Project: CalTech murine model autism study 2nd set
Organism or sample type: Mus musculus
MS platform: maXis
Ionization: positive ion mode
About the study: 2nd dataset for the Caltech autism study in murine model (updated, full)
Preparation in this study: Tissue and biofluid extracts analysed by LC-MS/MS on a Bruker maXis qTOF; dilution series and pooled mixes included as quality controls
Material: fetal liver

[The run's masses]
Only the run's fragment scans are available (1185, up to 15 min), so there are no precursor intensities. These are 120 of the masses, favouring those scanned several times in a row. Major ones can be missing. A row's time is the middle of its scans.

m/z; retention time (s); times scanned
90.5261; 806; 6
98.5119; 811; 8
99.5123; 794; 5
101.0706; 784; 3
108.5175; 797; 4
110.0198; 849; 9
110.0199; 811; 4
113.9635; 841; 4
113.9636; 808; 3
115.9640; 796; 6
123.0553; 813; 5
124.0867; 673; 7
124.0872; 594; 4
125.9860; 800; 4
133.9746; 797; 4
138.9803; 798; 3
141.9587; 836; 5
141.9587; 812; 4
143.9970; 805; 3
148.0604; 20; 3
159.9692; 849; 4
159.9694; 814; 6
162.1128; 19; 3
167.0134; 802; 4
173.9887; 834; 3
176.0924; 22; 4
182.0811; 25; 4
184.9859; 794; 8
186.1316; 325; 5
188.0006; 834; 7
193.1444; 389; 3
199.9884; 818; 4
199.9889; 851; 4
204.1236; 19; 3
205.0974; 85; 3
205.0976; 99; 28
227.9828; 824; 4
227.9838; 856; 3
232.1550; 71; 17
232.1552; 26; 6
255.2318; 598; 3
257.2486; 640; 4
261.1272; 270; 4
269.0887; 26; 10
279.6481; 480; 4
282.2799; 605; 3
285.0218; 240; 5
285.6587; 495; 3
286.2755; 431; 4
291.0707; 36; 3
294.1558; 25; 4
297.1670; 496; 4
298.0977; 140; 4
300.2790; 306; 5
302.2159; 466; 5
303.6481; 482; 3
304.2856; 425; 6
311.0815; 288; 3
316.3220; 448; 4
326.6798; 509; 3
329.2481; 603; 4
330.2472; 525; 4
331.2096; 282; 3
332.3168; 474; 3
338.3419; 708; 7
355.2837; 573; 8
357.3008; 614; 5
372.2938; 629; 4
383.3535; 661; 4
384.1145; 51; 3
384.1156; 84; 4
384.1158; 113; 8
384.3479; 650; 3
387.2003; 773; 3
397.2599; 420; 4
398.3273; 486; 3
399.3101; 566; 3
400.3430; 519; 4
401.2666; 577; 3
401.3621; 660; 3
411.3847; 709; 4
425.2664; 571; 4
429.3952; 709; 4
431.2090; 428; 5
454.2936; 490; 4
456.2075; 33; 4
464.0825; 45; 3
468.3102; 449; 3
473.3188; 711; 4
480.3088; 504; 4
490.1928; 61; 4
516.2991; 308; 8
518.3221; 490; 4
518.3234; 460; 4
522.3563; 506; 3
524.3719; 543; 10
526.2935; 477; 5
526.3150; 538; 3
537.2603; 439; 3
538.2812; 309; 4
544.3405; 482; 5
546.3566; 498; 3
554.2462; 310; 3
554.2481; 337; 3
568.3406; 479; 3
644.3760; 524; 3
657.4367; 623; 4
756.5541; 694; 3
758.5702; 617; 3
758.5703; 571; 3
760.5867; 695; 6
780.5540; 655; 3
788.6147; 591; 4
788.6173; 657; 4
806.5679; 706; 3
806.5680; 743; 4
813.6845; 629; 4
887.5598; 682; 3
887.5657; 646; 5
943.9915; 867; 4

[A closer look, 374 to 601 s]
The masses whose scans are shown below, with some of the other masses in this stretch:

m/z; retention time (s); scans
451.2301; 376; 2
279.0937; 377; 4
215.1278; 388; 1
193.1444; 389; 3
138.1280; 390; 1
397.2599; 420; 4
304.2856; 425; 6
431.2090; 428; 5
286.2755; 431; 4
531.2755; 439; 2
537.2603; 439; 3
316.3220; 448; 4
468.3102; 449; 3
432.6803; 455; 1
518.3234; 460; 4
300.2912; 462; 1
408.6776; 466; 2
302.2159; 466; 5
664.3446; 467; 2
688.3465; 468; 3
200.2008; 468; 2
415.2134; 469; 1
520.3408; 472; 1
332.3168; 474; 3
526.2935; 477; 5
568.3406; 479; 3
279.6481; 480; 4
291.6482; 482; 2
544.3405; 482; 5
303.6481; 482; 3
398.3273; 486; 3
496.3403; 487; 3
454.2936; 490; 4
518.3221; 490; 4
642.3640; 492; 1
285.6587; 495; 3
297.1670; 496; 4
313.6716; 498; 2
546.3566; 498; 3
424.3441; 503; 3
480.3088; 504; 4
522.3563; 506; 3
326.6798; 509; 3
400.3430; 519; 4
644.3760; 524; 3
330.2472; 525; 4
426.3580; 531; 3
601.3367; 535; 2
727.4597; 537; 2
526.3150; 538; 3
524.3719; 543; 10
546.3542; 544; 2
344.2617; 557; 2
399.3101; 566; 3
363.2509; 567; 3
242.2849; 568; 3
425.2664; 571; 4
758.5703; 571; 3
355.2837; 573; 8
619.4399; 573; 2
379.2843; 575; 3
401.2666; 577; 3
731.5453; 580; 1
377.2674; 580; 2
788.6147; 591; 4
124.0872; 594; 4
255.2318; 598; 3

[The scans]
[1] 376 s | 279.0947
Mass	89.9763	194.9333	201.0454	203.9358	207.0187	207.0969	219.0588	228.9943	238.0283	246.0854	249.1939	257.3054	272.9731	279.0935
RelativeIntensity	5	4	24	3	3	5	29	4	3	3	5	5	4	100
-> Best ion formula, uncertain: C18H16OP+.

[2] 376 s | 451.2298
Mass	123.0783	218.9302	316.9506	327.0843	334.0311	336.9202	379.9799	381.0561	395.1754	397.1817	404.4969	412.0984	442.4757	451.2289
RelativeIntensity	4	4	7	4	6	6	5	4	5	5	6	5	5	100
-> Best ion formula, uncertain: C22H36NaO8+. This ion alone may not settle the call.

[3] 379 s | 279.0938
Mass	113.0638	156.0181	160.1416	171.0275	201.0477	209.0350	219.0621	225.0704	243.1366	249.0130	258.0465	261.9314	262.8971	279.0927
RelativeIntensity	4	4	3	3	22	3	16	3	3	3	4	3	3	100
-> [M+H]+ of C18H15OP; a weak lead is Triphenylphosphine oxide, O=P(c1ccccc1)(c1ccccc1)c1ccccc1 or something close to it.

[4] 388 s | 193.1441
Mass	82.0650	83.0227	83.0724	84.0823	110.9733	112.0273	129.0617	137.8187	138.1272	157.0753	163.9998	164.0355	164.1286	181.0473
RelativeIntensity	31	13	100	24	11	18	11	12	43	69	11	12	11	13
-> Small ions: 164.1286 C7H18NO3+, 82.0650 C5H8N+. Formula: undetermined. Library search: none.

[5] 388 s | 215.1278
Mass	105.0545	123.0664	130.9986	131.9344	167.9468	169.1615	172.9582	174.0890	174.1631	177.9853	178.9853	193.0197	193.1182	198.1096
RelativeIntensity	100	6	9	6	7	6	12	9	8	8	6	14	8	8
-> Small ions: 105.0545 C4H9O3+. Candidate ion formulas, none certain: C11H19O4+, score 0.15. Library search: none.

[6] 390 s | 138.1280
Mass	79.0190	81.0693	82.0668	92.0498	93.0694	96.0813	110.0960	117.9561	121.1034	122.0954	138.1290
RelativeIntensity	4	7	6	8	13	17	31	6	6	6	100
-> The ion is C9H16N+. (p = 1.00).
Peak assignments:
- 81.0693 C6H9+ (loss of C3H7N)
- 93.0694 C7H9+ (loss of C2H7N)
- 96.0813 C6H10N+ (loss of C3H6)
- 110.0960 C7H12N+ (loss of C2H4)
- 122.0954 C8H12N+ (loss of CH4)
- 138.1290 C9H16N+ precursor

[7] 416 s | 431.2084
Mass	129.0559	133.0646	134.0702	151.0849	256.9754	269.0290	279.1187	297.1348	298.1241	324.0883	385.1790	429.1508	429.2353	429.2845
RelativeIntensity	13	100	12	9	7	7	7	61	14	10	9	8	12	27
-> Best ion formula, uncertain: C24H31O7+. This scan alone may not settle the call. (p = 0.86).
Peak assignments:
- 129.0559 C6H9O3+
- 133.0646 C9H9O+
- 297.1348 C15H21O6+

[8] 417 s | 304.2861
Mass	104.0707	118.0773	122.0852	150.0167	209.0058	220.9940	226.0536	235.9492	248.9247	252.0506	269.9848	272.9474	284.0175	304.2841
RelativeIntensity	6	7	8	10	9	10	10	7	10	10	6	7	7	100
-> Best ion formula, uncertain: C17H38NO3+. This scan alone may not settle the call.

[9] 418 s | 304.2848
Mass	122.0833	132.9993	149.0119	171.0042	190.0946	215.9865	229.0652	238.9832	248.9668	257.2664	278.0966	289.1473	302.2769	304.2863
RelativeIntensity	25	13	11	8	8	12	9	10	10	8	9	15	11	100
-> Best ion formula, uncertain: C17H38NO3+. This scan alone may not settle the call.

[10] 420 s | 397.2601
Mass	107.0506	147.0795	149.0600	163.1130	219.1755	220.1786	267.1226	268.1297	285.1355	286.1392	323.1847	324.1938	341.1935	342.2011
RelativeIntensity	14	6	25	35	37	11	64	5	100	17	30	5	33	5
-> [M+H]+ of C22H36O6; a weak lead is CC(C)(C)c1cc(CCC(=O)OCC(CO)(CO)CO)cc(C(C)(C)C)c1O or something close to it. (p = 0.53).
Ranked candidates for C22H36O6 [M+H]+:
- CC(C)(C)c1cc(CCC(=O)OCC(CO)(CO)CO)cc(C(C)(C)C)c1O: 44%
- something else: 56%
Peak assignments:
- 107.0506 C7H7O+
- 147.0795 C10H11O+
- 149.0600 C9H9O2+
- 163.1130 C11H15O+
- 219.1755 C15H23O+
- 267.1226 C14H19O5+
- 285.1355 C14H21O6+
- 323.1847 C18H27O5+ (loss of C4H10O)

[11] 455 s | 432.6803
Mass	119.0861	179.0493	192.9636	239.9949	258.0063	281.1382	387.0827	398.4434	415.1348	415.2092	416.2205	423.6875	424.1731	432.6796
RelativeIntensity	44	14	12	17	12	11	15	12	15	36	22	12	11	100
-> Small ions: 119.0861 C9H11+. Formula: undetermined. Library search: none.

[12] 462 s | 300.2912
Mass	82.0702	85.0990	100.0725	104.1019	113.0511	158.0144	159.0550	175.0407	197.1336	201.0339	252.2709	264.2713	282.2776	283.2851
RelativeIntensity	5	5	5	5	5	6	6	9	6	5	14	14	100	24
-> Likely formula C18H37NO2 ([M+H]+, ion C18H38NO2+). (p = 0.90).
Peak assignments:
- 252.2709 C17H34N+ (loss of CH4O2)
- 282.2776 C18H36NO+ (loss of H2O)

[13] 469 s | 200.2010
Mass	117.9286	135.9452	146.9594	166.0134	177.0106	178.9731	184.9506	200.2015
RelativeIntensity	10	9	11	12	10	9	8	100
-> Best ion formula, uncertain: C12H26NO+.

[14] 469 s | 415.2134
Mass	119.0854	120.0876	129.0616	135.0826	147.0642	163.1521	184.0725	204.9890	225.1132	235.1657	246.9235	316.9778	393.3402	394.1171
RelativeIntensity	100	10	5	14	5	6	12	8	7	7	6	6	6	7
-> Likely formula C24H30O6 ([M+H]+, ion C24H31O6+). (p = 0.80).
Peak assignments:
- 119.0854 C9H11+
- 147.0642 C6H11O4+
- 225.1132 C12H17O4+

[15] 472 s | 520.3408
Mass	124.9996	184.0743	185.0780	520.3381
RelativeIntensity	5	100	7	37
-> Probably LPC 18:2, C26H50NO7P, as [M+H]+. (p = 0.84).
Peak assignments:
- 124.9996 C2H6O4P+
- 184.0743 C5H15NO4P+
- 520.3381 C26H51NO7P+ precursor

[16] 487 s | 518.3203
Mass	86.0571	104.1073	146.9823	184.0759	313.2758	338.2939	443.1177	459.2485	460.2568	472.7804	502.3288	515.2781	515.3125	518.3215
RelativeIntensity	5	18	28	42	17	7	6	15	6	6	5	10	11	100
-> The ion is C24H50NNaO7P+. (p = 0.93). Class: Glycerophospholipids.
Peak assignments:
- 104.1073 C5H14NO+
- 146.9823 C2H5NaO4P+
- 184.0759 C12H10NO+
- 313.2758 C19H37O3+
- 459.2485 C21H41NaO7P+ (loss of C3H9N)
- 518.3215 C24H50NNaO7P+ precursor

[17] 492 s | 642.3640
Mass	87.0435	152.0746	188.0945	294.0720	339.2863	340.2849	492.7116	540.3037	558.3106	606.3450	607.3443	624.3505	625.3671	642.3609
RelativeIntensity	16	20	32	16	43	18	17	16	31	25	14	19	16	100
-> Neutral losses: H2O to 624.3505, 2 H2O to 606.3450. Small ions: 87.0435 C4H7O2+. Formula: undetermined. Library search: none.

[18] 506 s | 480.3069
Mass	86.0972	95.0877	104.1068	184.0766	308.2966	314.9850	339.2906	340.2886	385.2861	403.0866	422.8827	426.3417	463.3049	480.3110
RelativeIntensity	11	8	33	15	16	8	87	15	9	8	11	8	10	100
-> The ion is C23H47NO7P+. (p = 0.98). Class: Glycerophospholipids.
Peak assignments:
- 86.0972 C5H12N+
- 104.1068 C5H14NO+
- 184.0766 C12H10NO+
- 308.2966 C20H38NO+
- 339.2906 C21H39O3+
- 385.2861 C22H42O3P+ (loss of CH5NO4)
- 480.3110 C23H47NO7P+ precursor

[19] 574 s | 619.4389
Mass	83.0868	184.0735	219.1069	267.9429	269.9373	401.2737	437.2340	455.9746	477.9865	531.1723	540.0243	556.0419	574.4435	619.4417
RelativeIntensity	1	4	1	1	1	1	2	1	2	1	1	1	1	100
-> Small ions: 83.0868 C6H11+. Formula: undetermined. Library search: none.

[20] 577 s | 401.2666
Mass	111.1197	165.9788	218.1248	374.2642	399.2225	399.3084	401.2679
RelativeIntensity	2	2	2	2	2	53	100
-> Best ion formula, uncertain: C23H38NaO4+. This ion alone may not settle the call.

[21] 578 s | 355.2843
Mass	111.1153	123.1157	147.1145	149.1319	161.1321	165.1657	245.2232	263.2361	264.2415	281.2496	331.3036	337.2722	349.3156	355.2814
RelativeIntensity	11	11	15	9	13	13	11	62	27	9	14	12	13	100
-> Neutral losses: H2O to 337.2722. Formula: undetermined. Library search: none.

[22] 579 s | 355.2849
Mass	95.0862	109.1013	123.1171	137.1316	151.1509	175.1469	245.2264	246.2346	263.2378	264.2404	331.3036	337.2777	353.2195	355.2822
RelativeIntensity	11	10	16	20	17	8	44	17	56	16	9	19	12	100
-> Probably MG 18:2, C21H38O4, as [M+H]+. (p = 0.89).
Peak assignments:
- 95.0862 C7H11+
- 109.1013 C8H13+
- 123.1171 C9H15+
- 137.1316 C10H17+
- 245.2264 C18H29+
- 246.2346 C18H30+•
- 263.2378 C18H31O+ (loss of C3H8O3)
- 355.2822 C21H39O4+ precursor

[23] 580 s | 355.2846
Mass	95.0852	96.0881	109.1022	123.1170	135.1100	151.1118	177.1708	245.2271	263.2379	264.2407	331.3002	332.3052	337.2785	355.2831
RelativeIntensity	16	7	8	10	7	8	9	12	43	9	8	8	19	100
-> Tentatively the lipid MG 18:2 (C21H38O4, [M+H]+).

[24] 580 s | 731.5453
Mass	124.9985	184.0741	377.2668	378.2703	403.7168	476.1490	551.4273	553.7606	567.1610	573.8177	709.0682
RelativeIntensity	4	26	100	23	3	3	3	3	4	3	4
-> The ion is C42H76NaO8+. This scan alone may not settle the call. (p = 0.94)

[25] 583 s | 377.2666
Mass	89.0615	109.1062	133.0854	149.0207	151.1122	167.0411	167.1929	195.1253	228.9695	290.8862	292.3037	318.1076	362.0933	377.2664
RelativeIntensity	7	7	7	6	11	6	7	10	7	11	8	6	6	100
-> The ion is C21H38NaO4+. This ion alone may not settle the call.

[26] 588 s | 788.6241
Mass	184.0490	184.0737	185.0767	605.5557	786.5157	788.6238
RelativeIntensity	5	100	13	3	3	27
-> Likely formula C44H86NO8P ([M+H]+, ion C44H87NO8P+). (p = 0.93). Class: Glycerophospholipids.
Peak assignments:
- 184.0737 C5H15NO4P+
- 788.6238 C44H87NO8P+ precursor

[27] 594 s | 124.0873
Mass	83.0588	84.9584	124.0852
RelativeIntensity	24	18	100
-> The ion is C6H10N3+. This scan alone may not settle the call.

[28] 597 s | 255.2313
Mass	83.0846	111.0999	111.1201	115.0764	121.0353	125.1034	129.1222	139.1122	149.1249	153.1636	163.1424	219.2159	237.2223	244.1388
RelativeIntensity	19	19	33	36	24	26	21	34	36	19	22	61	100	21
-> Likely formula C16H30O2 ([M+H]+, ion C16H31O2+). Much of the strong signal is not assigned to this ion.

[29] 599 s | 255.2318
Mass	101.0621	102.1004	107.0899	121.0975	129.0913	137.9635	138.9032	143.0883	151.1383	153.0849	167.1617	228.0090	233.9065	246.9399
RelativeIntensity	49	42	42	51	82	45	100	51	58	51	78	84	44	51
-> The ion is C16H31O2+. This scan alone may not settle the call. Much of the strong signal is not assigned to this ion.

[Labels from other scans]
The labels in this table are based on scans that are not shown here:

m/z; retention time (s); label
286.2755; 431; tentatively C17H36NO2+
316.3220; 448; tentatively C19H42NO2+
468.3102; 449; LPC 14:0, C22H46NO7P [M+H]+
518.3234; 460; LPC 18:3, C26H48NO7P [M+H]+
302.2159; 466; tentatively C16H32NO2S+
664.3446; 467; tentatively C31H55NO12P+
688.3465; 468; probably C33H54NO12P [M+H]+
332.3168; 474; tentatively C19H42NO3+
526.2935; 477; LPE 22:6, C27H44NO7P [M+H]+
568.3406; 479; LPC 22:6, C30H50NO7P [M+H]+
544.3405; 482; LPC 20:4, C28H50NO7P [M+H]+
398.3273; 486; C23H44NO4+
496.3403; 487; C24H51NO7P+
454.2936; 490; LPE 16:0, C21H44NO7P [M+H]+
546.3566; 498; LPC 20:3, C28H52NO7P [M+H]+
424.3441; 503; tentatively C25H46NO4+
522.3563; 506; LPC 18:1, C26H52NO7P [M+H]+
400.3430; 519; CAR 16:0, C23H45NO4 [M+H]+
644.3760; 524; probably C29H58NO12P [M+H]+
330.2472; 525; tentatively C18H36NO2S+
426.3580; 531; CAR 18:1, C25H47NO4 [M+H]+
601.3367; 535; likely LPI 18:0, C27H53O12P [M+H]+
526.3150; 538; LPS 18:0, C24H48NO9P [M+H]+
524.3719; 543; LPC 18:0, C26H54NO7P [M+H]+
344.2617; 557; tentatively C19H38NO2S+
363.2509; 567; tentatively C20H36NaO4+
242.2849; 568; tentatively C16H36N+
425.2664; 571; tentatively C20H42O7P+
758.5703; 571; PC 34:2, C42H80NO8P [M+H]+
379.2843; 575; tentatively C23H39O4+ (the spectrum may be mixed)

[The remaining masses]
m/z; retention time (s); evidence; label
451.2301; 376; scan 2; tentatively C22H36NaO8+
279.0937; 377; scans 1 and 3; tentatively Triphenylphosphine oxide or an isomer, C18H15OP [M+H]+, usually a lab contaminant
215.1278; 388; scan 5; no label
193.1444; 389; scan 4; no label
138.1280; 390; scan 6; C9H16N+
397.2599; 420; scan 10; tentatively CC(C)(C)c1cc(CCC(=O)OCC(CO)(CO)CO)cc(C(C)(C)C)c1O or an isomer, C22H36O6 [M+H]+, usually a lab contaminant
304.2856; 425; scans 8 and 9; tentatively C17H38NO3+
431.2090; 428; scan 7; tentatively C24H31O7+
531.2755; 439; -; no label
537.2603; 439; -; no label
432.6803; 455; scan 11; no label
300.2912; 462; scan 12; probably C18H37NO2 [M+H]+
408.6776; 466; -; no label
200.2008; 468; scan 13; tentatively C12H26NO+
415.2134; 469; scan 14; probably C24H30O6 [M+H]+
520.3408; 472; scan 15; likely LPC 18:2, C26H50NO7P [M+H]+
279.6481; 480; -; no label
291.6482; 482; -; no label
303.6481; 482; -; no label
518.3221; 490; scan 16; C24H50NNaO7P+
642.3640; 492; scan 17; no label
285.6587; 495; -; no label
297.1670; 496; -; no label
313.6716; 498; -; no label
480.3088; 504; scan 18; C23H47NO7P+
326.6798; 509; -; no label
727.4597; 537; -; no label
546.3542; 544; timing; probably [M+Na]+ of the molecule that gives 524.3719 (LPC 18:0)
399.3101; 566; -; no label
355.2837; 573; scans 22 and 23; likely MG 18:2, C21H38O4 [M+H]+
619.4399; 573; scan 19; no label
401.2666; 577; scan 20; tentatively C23H38NaO4+
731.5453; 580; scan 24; probably C42H76NaO8+
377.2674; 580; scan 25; probably C21H38NaO4+
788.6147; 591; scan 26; probably C44H86NO8P [M+H]+
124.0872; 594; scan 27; probably C6H10N3+
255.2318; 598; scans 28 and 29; probably C16H30O2 [M+H]+ (the spectrum may be mixed)

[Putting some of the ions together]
- At 543 s, 2 masses probably come from one molecule, LPC 18:0 (C26H54NO7P): 524.3719 [M+H]+ and 546.3542 [M+Na]+.